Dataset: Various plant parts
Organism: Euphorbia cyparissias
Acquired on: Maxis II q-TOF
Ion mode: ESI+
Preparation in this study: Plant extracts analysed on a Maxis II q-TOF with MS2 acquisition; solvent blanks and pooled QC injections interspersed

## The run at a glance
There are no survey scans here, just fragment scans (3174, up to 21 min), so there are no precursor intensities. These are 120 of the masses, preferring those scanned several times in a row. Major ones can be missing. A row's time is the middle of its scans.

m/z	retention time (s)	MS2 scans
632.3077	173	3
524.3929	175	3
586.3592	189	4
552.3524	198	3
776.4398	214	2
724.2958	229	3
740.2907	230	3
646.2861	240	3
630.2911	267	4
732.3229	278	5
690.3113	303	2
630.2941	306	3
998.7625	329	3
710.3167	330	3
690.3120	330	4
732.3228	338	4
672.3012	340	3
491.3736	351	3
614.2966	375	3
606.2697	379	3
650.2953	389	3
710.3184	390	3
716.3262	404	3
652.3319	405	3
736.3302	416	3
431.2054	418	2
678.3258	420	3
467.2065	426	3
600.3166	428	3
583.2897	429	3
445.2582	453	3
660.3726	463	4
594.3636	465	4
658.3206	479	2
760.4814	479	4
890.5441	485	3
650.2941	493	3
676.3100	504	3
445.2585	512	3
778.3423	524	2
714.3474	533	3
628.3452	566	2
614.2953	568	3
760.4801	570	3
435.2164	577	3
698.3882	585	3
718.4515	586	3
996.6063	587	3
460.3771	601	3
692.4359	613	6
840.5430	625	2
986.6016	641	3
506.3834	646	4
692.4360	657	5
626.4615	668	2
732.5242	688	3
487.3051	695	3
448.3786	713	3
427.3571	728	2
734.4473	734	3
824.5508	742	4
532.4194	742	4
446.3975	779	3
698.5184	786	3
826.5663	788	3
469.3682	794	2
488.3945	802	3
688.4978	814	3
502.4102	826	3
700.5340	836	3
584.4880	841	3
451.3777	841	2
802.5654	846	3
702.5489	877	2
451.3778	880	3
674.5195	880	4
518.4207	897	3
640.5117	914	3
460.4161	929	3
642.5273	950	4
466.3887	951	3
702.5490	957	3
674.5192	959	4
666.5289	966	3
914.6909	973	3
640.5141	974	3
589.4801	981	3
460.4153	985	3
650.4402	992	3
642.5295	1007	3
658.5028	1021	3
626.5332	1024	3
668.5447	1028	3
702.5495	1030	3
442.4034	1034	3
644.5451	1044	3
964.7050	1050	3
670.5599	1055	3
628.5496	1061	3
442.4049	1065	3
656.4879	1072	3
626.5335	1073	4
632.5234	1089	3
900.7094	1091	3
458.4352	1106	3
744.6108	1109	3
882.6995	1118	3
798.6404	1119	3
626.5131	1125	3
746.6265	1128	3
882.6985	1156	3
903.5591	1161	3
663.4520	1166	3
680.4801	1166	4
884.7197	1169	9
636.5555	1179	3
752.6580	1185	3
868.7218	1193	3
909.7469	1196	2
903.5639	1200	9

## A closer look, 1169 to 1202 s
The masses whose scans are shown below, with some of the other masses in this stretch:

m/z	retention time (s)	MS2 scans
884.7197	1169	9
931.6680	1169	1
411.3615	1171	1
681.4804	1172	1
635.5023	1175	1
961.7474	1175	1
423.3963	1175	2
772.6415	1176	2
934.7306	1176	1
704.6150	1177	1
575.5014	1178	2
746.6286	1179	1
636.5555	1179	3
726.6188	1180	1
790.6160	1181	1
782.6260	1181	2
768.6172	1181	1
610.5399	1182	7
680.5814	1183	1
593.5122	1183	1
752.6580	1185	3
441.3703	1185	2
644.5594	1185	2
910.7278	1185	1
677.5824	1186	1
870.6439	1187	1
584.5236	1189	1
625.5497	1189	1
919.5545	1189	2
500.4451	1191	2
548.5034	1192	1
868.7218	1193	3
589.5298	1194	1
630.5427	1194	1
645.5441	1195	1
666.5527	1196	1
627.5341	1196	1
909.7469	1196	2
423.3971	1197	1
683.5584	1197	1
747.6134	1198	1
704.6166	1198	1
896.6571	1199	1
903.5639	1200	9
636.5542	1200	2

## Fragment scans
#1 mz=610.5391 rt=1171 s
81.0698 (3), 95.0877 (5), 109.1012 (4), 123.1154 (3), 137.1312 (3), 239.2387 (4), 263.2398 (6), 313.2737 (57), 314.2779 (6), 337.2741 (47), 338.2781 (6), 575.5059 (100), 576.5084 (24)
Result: Fragments are those of a diacylglycerol. Mass fits DG 16:0_18:2, C37H68O5, as [M+NH4]+.
Fragment ions: 109.1012: C8H13+; 313.2737: C19H37O3+; 337.2741: C21H37O3+; 575.5059: C37H67O4+

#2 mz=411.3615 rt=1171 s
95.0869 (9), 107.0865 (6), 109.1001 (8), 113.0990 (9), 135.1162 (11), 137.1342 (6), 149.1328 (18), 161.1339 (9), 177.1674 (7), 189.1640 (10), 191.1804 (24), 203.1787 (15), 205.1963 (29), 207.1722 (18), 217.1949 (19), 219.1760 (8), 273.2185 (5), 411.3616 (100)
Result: Composition C29H47O+; not identified further. Class: Prenol lipids.
Fragment ions: 95.0869: C7H11+; 107.0865: C8H11+; 109.1001: C8H13+; 135.1162: C10H15+; 149.1328: C11H17+; 161.1339: C12H17+; 189.1640: C14H21+; 191.1804: C14H23+; 203.1787: C15H23+; 205.1963: C15H25+; 207.1722: C14H23O+; 217.1949: C16H25+; 219.1760: C15H23O+; 273.2185: C19H29O+; 411.3616: precursor

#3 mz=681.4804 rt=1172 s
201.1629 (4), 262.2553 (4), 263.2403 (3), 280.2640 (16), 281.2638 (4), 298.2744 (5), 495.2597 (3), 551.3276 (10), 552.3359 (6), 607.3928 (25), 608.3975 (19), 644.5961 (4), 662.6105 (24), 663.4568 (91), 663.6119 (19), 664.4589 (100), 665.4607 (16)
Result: [M+NH4]+ of C42H63O4P; best candidate, uncertain: Tris(2,4-di-tert-butylphenyl)phosphate, CC(C)(C)c1ccc(OP(=O)(Oc2ccc(C(C)(C)C)cc2C(C)(C)C)Oc2ccc(C(C)(C)C)cc2C(C)(C)C)c(C(C)(C)C)c1. The selected precursor is its M+1 isotope peak.

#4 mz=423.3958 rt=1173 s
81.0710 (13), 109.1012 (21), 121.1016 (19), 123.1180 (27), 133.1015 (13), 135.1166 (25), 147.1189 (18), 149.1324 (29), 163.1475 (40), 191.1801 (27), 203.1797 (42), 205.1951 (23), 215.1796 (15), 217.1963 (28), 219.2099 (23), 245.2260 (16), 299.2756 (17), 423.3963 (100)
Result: Tentative composition C31H51+.
Fragment ions: 81.0710: C6H9+; 109.1012: C8H13+; 123.1180: C9H15+; 135.1166: C10H15+; 149.1324: C11H17+; 163.1475: C12H19+; 191.1801: C14H23+; 203.1797: C15H23+; 205.1951: C15H25+; 215.1796: C16H23+; 217.1963: C16H25+; 219.2099: C16H27+; 245.2260: C18H29+; 299.2756: C22H35+; 423.3963: precursor

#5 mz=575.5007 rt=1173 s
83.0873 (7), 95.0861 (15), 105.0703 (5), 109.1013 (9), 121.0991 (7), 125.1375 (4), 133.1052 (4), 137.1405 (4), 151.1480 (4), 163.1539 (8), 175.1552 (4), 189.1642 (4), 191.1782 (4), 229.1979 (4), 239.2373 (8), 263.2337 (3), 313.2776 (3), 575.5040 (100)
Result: Tentative composition C37H67O4+. A better scan would help confirm this.
Fragment ions: 95.0861: C7H11+; 105.0703: C8H9+; 109.1013: C8H13+; 151.1480: C11H19+; 189.1642: C14H21+; 191.1782: C14H23+; 239.2373: C16H31O+; 263.2337: C18H31O+; 575.5040: precursor

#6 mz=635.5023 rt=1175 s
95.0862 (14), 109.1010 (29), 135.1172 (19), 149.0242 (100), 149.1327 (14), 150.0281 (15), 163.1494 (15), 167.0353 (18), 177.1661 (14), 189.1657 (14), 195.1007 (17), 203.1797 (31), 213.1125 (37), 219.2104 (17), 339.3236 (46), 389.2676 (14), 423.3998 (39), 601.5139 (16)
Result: Losses from the precursor: H2S to 601.5139. By mass alone: 163.1494 C12H19+, 149.1327 C11H17+, 135.1172 C10H15+, 95.0862 C7H11+. Candidate ion formulas, none certain: C34H71N2O6S+ 0.20. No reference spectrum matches.

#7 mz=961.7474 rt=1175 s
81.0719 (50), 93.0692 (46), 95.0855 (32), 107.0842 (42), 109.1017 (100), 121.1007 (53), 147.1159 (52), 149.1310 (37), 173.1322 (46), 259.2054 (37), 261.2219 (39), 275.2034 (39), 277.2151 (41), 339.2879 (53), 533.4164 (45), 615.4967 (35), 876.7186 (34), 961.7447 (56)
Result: By mass alone: 109.1017 C8H13+. No confident formula. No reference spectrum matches.

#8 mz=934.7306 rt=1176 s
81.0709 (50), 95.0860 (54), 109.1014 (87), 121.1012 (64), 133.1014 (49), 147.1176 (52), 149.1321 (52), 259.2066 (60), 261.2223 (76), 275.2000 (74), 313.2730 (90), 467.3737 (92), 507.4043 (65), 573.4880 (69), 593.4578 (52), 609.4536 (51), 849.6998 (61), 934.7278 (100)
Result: By mass alone: 109.1014 C8H13+, 95.0860 C7H11+, 81.0709 C6H9+. No confident formula. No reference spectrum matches.

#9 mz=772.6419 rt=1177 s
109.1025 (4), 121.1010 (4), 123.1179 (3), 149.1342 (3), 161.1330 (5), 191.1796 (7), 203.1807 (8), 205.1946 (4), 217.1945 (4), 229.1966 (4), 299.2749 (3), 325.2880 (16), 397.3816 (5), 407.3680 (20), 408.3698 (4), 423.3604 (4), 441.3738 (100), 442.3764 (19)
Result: Tentative composition C48H86NO6+. Another ion of the same compound would help confirm this.
Fragment ions: 109.1025: C8H13+; 161.1330: C12H17+; 191.1796: C14H23+; 203.1807: C15H23+; 229.1966: C17H25+; 325.2880: C24H37+; 397.3816: C29H49+; 407.3680: C30H47+; 423.3604: C30H47O+; 441.3738: C30H49O2+

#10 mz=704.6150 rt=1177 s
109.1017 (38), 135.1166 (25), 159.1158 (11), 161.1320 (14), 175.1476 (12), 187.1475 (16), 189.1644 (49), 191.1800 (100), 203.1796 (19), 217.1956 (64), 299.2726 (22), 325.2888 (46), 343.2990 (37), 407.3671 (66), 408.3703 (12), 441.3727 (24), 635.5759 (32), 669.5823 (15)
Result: Ion C44H82NO5+, likely [M+NH4]+ of C44H78O5; structure open.
Fragment ions: 109.1017: C8H13+; 135.1166: C10H15+; 159.1158: C12H15+; 161.1320: C12H17+; 175.1476: C13H19+; 187.1475: C14H19+; 189.1644: C14H21+; 191.1800: C14H23+; 203.1796: C15H23+; 217.1956: C16H25+; 299.2726: C22H35+; 325.2888: C24H37+; 343.2990: C24H39O+; 669.5823: C44H77O4+

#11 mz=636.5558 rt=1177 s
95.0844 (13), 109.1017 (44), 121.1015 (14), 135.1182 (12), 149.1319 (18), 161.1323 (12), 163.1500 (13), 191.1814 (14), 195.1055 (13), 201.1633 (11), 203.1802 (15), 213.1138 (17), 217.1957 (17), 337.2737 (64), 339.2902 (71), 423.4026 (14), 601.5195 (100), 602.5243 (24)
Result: Level 3: DG 18:1_18:2 | C39H70O5 | [M+NH4]+.
Fragment ions: 95.0844: C7H11+; 109.1017: C8H13+; 135.1182: C10H15+; 149.1319: C11H17+; 161.1323: C12H17+; 201.1633: C15H21+; 203.1802: C15H23+; 217.1957: C16H25+; 337.2737: C21H37O3+; 339.2902: C21H39O3+; 601.5195: C39H69O4+

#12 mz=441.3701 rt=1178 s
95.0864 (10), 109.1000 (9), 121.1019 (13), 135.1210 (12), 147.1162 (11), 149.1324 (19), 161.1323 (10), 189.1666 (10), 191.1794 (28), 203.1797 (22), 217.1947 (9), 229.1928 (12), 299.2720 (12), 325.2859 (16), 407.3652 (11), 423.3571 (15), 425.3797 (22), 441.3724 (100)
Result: Composition C30H49O2+; not identified further. Class: Prenol lipids.
Fragment ions: 95.0864: C7H11+; 109.1000: C8H13+; 147.1162: C11H15+; 149.1324: C11H17+; 161.1323: C12H17+; 191.1794: C14H23+; 203.1797: C15H23+; 217.1947: C16H25+; 229.1928: C17H25+; 299.2720: C22H35+; 325.2859: C24H37+; 423.3571: C30H47O+; 441.3724: precursor

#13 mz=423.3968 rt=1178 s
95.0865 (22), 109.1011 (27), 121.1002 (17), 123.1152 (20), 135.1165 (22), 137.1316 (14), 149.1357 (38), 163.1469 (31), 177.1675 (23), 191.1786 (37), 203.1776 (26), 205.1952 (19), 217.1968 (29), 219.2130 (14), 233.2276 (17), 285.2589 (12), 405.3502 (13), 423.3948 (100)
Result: Tentative composition C31H51+. A better scan would help confirm this.
Fragment ions: 95.0865: C7H11+; 109.1011: C8H13+; 123.1152: C9H15+; 135.1165: C10H15+; 137.1316: C10H17+; 163.1469: C12H19+; 191.1786: C14H23+; 203.1776: C15H23+; 205.1952: C15H25+; 217.1968: C16H25+; 233.2276: C17H29+; 285.2589: C21H33+; 423.3948: precursor

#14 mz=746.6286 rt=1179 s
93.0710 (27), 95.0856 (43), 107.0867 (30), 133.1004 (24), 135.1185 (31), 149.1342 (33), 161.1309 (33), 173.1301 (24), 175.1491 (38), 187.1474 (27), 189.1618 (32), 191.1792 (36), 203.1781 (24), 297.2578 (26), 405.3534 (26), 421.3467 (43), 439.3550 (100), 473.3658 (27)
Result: Tentative composition C46H84NO6+.
Fragment ions: 93.0710: C7H9+; 95.0856: C7H11+; 107.0867: C8H11+; 161.1309: C12H17+; 173.1301: C13H17+; 175.1491: C13H19+; 187.1474: C14H19+; 189.1618: C14H21+; 191.1792: C14H23+; 203.1781: C15H23+; 297.2578: C22H33+; 421.3467: C23H49O6+; 473.3658: C30H49O4+

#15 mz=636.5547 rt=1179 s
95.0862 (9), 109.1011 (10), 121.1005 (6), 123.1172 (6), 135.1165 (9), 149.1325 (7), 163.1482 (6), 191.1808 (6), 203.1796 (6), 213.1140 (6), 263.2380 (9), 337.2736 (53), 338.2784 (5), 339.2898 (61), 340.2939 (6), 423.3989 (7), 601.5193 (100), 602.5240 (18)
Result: [M+NH4]+ of DG 18:1_18:2, C39H70O5 (rule-based lipid annotation).
Fragment ions: 95.0862: C7H11+; 109.1011: C8H13+; 123.1172: C9H15+; 135.1165: C10H15+; 149.1325: C11H17+; 163.1482: C12H19+; 191.1808: C14H23+; 203.1796: C15H23+; 263.2380: C18H31O+; 337.2736: C21H37O3+; 339.2898: C21H39O3+; 601.5193: C39H69O4+

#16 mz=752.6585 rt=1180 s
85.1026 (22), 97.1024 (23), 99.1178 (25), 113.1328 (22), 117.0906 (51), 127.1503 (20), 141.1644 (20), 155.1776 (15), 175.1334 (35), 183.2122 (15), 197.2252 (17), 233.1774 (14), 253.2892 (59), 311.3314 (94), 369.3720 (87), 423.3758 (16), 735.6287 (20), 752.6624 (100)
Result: Ion C42H90NO9+, likely [M+NH4]+ of C42H86O9; structure open. Class: Organooxygen compounds.
Fragment ions: 85.1026: C6H13+; 97.1024: C7H13+; 99.1178: C7H15+; 113.1328: C8H17+; 117.0906: C6H13O2+; 141.1644: C10H21+; 155.1776: C11H23+; 175.1334: C9H19O3+; 183.2122: C13H27+; 197.2252: C14H29+; 253.2892: C18H37+; 311.3314: C21H43O+; 369.3720: C24H49O2+; 735.6287: C42H87O9+; 752.6624: precursor

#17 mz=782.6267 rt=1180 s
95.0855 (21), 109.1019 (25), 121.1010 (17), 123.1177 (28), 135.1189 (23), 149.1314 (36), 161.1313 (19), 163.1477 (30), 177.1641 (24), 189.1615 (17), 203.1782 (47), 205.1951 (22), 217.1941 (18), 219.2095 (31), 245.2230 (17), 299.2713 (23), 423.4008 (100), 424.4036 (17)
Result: Ion C49H84NO6+, likely [M+NH4]+ of C49H80O6; structure open.
Fragment ions: 95.0855: C7H11+; 109.1019: C8H13+; 123.1177: C9H15+; 149.1314: C11H17+; 161.1313: C12H17+; 163.1477: C12H19+; 177.1641: C13H21+; 189.1615: C14H21+; 203.1782: C15H23+; 205.1951: C15H25+; 217.1941: C16H25+; 219.2095: C16H27+; 245.2230: C18H29+; 299.2713: C22H35+; 423.4008: C31H51+

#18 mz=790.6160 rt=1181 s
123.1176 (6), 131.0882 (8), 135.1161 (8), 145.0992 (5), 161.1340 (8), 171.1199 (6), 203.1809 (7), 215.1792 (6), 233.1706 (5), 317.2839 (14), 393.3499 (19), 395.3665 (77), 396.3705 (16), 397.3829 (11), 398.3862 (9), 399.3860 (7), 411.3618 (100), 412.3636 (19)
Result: Tentative composition C42H89KNO9+. Another ion of the same compound would help confirm this.
Fragment ions: 123.1176: C9H15+; 135.1161: C10H15+; 145.0992: C11H13+; 161.1340: C12H17+; 203.1809: C15H23+; 215.1792: C16H23+; 317.2839: C22H37O+; 395.3665: C29H47+; 397.3829: C29H49+; 411.3618: C29H47O+

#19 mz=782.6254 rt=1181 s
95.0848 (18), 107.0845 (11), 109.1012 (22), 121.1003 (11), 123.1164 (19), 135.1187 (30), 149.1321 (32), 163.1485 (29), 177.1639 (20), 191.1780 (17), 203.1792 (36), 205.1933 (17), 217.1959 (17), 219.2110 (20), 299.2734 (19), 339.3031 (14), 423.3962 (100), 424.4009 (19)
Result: Ion C49H84NO6+, likely [M+NH4]+ of C49H80O6; structure open.
Fragment ions: 95.0848: C7H11+; 107.0845: C8H11+; 109.1012: C8H13+; 123.1164: C9H15+; 149.1321: C11H17+; 163.1485: C12H19+; 177.1639: C13H21+; 191.1780: C14H23+; 203.1792: C15H23+; 205.1933: C15H25+; 217.1959: C16H25+; 219.2110: C16H27+; 299.2734: C22H35+; 339.3031: C25H39+; 423.3962: C31H51+

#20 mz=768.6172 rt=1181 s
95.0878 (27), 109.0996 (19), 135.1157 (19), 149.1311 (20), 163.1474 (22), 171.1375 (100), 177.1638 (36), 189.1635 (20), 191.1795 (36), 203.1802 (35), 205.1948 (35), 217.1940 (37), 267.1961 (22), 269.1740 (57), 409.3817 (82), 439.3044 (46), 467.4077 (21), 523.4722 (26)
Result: Tentative composition C46H83NNaO6+. Another ion of the same compound would help confirm this.
Fragment ions: 163.1474: C12H19+; 171.1375: C10H19O2+; 177.1638: C13H21+; 189.1635: C14H21+; 191.1795: C14H23+; 203.1802: C15H23+; 205.1948: C15H25+; 267.1961: C16H27O3+

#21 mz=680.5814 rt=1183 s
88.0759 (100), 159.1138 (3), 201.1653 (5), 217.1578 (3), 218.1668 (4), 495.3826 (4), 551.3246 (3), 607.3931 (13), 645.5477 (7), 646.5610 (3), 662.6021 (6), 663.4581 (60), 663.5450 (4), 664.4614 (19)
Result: Tentative composition C41H78NO6+. A better scan would help confirm this.
Fragment ions: 201.1653: C15H21+; 645.5477: C41H73O5+

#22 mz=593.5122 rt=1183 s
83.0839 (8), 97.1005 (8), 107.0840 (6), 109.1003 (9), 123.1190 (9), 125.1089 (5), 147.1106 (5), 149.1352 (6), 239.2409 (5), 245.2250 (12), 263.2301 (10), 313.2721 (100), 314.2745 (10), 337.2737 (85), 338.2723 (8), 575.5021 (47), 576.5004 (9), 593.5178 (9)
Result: This mass peaks at the same time as that of scan 1, and together they fit one molecule, C37H68O5, as [M+NH4]+ there and [M+H]+ here. That would make the ion C37H69O5+.
Fragment ions: 83.0839: C6H11+; 97.1005: C7H13+; 107.0840: C8H11+; 109.1003: C8H13+; 245.2250: C18H29+; 313.2721: C19H37O3+; 337.2737: C21H37O3+; 575.5021: C37H67O4+; 593.5178: precursor

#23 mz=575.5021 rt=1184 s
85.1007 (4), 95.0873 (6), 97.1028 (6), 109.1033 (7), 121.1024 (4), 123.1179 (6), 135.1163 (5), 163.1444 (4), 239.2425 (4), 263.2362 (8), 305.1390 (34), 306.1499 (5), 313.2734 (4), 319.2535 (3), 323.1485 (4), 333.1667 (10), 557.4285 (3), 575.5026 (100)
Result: Tentative composition C37H67O4+. A better scan would help confirm this.

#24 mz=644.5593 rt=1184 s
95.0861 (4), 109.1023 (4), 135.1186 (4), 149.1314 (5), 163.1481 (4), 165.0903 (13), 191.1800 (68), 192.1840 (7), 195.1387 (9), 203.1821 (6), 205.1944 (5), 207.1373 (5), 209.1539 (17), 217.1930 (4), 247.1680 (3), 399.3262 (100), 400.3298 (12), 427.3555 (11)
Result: Ion C41H74NO4+, likely [M+NH4]+ of C41H70O4; structure open.
Fragment ions: 95.0861: C7H11+; 109.1023: C8H13+; 149.1314: C11H17+; 163.1481: C12H19+; 165.0903: C10H13O2+; 191.1800: C14H23+; 195.1387: C12H19O2+; 205.1944: C15H25+; 207.1373: C13H19O2+; 209.1539: C13H21O2+; 399.3262: C27H43O2+; 427.3555: C29H47O2+

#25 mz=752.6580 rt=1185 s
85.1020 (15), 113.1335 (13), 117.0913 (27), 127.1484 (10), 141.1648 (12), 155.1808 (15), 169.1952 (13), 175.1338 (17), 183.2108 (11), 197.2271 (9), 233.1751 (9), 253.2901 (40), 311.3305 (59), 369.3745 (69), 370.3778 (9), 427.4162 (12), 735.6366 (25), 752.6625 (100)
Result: Ion C42H90NO9+, likely [M+NH4]+ of C42H86O9; structure open. Class: Organooxygen compounds.
Fragment ions: 85.1020: C6H13+; 113.1335: C8H17+; 117.0913: C6H13O2+; 127.1484: C9H19+; 141.1648: C10H21+; 155.1808: C11H23+; 169.1952: C12H25+; 175.1338: C9H19O3+; 183.2108: C13H27+; 197.2271: C14H29+; 233.1751: C12H25O4+; 253.2901: C18H37+; 311.3305: C21H43O+; 369.3745: C24H49O2+; 735.6366: C42H87O9+; 752.6625: precursor

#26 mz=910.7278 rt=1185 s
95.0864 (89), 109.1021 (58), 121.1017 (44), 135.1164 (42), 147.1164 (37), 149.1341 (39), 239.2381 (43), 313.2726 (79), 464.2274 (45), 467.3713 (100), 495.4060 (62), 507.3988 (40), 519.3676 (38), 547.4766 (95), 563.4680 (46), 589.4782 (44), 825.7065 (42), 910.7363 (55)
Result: By mass alone: 149.1341 C11H17+, 109.1021 C8H13+, 95.0864 C7H11+. No confident formula. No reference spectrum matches.

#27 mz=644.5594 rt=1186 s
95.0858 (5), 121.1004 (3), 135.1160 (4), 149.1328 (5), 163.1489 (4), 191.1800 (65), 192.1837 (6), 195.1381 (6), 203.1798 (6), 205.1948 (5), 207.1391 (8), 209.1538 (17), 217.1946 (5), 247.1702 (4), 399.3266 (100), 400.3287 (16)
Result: Ion C41H74NO4+, likely [M+NH4]+ of C41H70O4; structure open.
Fragment ions: 95.0858: C7H11+; 149.1328: C11H17+; 191.1800: C14H23+; 195.1381: C12H19O2+; 203.1798: C15H23+; 205.1948: C15H25+; 207.1391: C13H19O2+; 209.1538: C13H21O2+; 217.1946: C16H25+; 399.3266: C27H43O2+

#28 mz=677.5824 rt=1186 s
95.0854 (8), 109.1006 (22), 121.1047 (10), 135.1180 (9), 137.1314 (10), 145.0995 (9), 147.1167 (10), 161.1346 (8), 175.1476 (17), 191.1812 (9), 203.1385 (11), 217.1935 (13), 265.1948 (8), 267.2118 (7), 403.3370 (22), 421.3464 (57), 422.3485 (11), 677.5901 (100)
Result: Tentative composition C46H77O3+. A better scan would help confirm this.
Fragment ions: 95.0854: C7H11+; 109.1006: C8H13+; 135.1180: C10H15+; 137.1314: C10H17+; 145.0995: C11H13+; 147.1167: C11H15+; 175.1476: C13H19+; 191.1812: C14H23+; 217.1935: C16H25+; 265.1948: C20H25+; 267.2118: C20H27+; 403.3370: C30H43+; 421.3464: C30H45O+; 677.5901: precursor

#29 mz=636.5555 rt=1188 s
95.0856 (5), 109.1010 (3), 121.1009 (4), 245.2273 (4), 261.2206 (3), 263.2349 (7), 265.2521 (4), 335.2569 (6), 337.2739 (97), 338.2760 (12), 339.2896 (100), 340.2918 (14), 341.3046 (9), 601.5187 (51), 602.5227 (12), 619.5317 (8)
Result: Fragments are those of a diacylglycerol. Mass fits DG 18:1_18:2, C39H70O5, as [M+NH4]+.
Fragment ions: 95.0856: C7H11+; 245.2273: C18H29+; 263.2349: C18H31O+; 335.2569: C21H35O3+; 337.2739: C21H37O3+; 339.2896: C21H39O3+; 341.3046: C21H41O3+; 601.5187: C39H69O4+; 619.5317: C39H71O5+

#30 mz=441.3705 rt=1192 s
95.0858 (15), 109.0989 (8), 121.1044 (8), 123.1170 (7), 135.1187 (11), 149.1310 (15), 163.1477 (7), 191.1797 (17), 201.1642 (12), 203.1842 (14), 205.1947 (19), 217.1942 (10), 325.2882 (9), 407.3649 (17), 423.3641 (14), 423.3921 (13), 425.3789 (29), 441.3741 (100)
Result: Composition C30H49O2+; not identified further.
Fragment ions: 95.0858: C7H11+; 123.1170: C9H15+; 149.1310: C11H17+; 163.1477: C12H19+; 191.1797: C14H23+; 201.1642: C15H21+; 205.1947: C15H25+; 217.1942: C16H25+; 325.2882: C24H37+; 423.3641: C30H47O+; 441.3741: precursor

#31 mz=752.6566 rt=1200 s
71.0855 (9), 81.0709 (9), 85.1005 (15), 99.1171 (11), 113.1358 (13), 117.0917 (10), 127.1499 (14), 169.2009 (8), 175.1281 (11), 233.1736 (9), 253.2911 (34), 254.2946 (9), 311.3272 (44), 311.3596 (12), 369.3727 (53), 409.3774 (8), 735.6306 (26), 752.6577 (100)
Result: Ion C42H90NO9+, likely [M+NH4]+ of C42H86O9; structure open. Class: Organooxygen compounds.
Fragment ions: 71.0855: C5H11+; 81.0709: C6H9+; 85.1005: C6H13+; 99.1171: C7H15+; 117.0917: C6H13O2+; 233.1736: C12H25O4+; 253.2911: C18H37+; 311.3272: C21H43O+; 369.3727: C24H49O2+; 409.3774: C30H49+; 735.6306: C42H87O9+; 752.6577: precursor

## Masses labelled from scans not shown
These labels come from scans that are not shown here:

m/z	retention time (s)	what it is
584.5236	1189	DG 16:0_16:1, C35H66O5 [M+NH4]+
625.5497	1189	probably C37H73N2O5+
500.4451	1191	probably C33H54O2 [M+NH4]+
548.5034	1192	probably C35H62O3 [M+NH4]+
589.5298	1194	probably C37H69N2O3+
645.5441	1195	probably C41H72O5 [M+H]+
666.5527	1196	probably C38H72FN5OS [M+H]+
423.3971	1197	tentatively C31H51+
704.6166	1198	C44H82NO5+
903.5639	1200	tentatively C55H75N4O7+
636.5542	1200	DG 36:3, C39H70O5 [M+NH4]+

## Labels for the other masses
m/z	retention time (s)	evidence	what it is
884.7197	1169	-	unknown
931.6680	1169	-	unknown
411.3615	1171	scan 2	C29H47O+
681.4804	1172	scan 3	perhaps an isotope peak of C42H67NO4P+
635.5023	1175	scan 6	unknown
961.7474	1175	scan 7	unknown
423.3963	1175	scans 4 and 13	tentatively C31H51+
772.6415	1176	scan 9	tentatively C48H86NO6+
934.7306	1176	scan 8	unknown
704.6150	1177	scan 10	probably C44H78O5 [M+NH4]+
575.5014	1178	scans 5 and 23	tentatively C37H67O4+
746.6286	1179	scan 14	tentatively C46H84NO6+
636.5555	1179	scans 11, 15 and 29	DG 18:1_18:2, C39H70O5 [M+NH4]+
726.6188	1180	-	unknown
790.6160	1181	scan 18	tentatively C42H89KNO9+
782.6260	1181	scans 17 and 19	probably C49H80O6 [M+NH4]+
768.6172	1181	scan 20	tentatively C46H83NNaO6+
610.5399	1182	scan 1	DG 16:0_18:2, C37H68O5 [M+NH4]+
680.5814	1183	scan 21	tentatively C41H78NO6+
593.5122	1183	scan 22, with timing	probably [M+H]+ of the molecule that gives 610.5399 (DG 16:0_18:2)
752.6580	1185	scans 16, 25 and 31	probably C42H86O9 [M+NH4]+
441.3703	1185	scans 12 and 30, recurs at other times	C30H49O2+ (perhaps background, or a peak's tail)
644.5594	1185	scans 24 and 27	probably C41H70O4 [M+NH4]+
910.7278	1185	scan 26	unknown
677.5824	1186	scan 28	tentatively C46H77O3+
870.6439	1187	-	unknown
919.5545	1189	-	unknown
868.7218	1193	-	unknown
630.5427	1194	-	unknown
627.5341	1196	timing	probably [M+H-H2O]+ of the molecule that gives 645.5441 (C41H72O5)
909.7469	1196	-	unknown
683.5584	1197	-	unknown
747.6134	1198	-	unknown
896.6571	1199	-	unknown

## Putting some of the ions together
- At 1182 s, 2 masses probably come from one molecule, DG 16:0_18:2 (C37H68O5): 610.5399 [M+NH4]+ and 593.5122 [M+H]+.
- At 1195 s, 2 masses probably come from one molecule, C41H72O5: 645.5441 [M+H]+ and 627.5341 [M+H-H2O]+.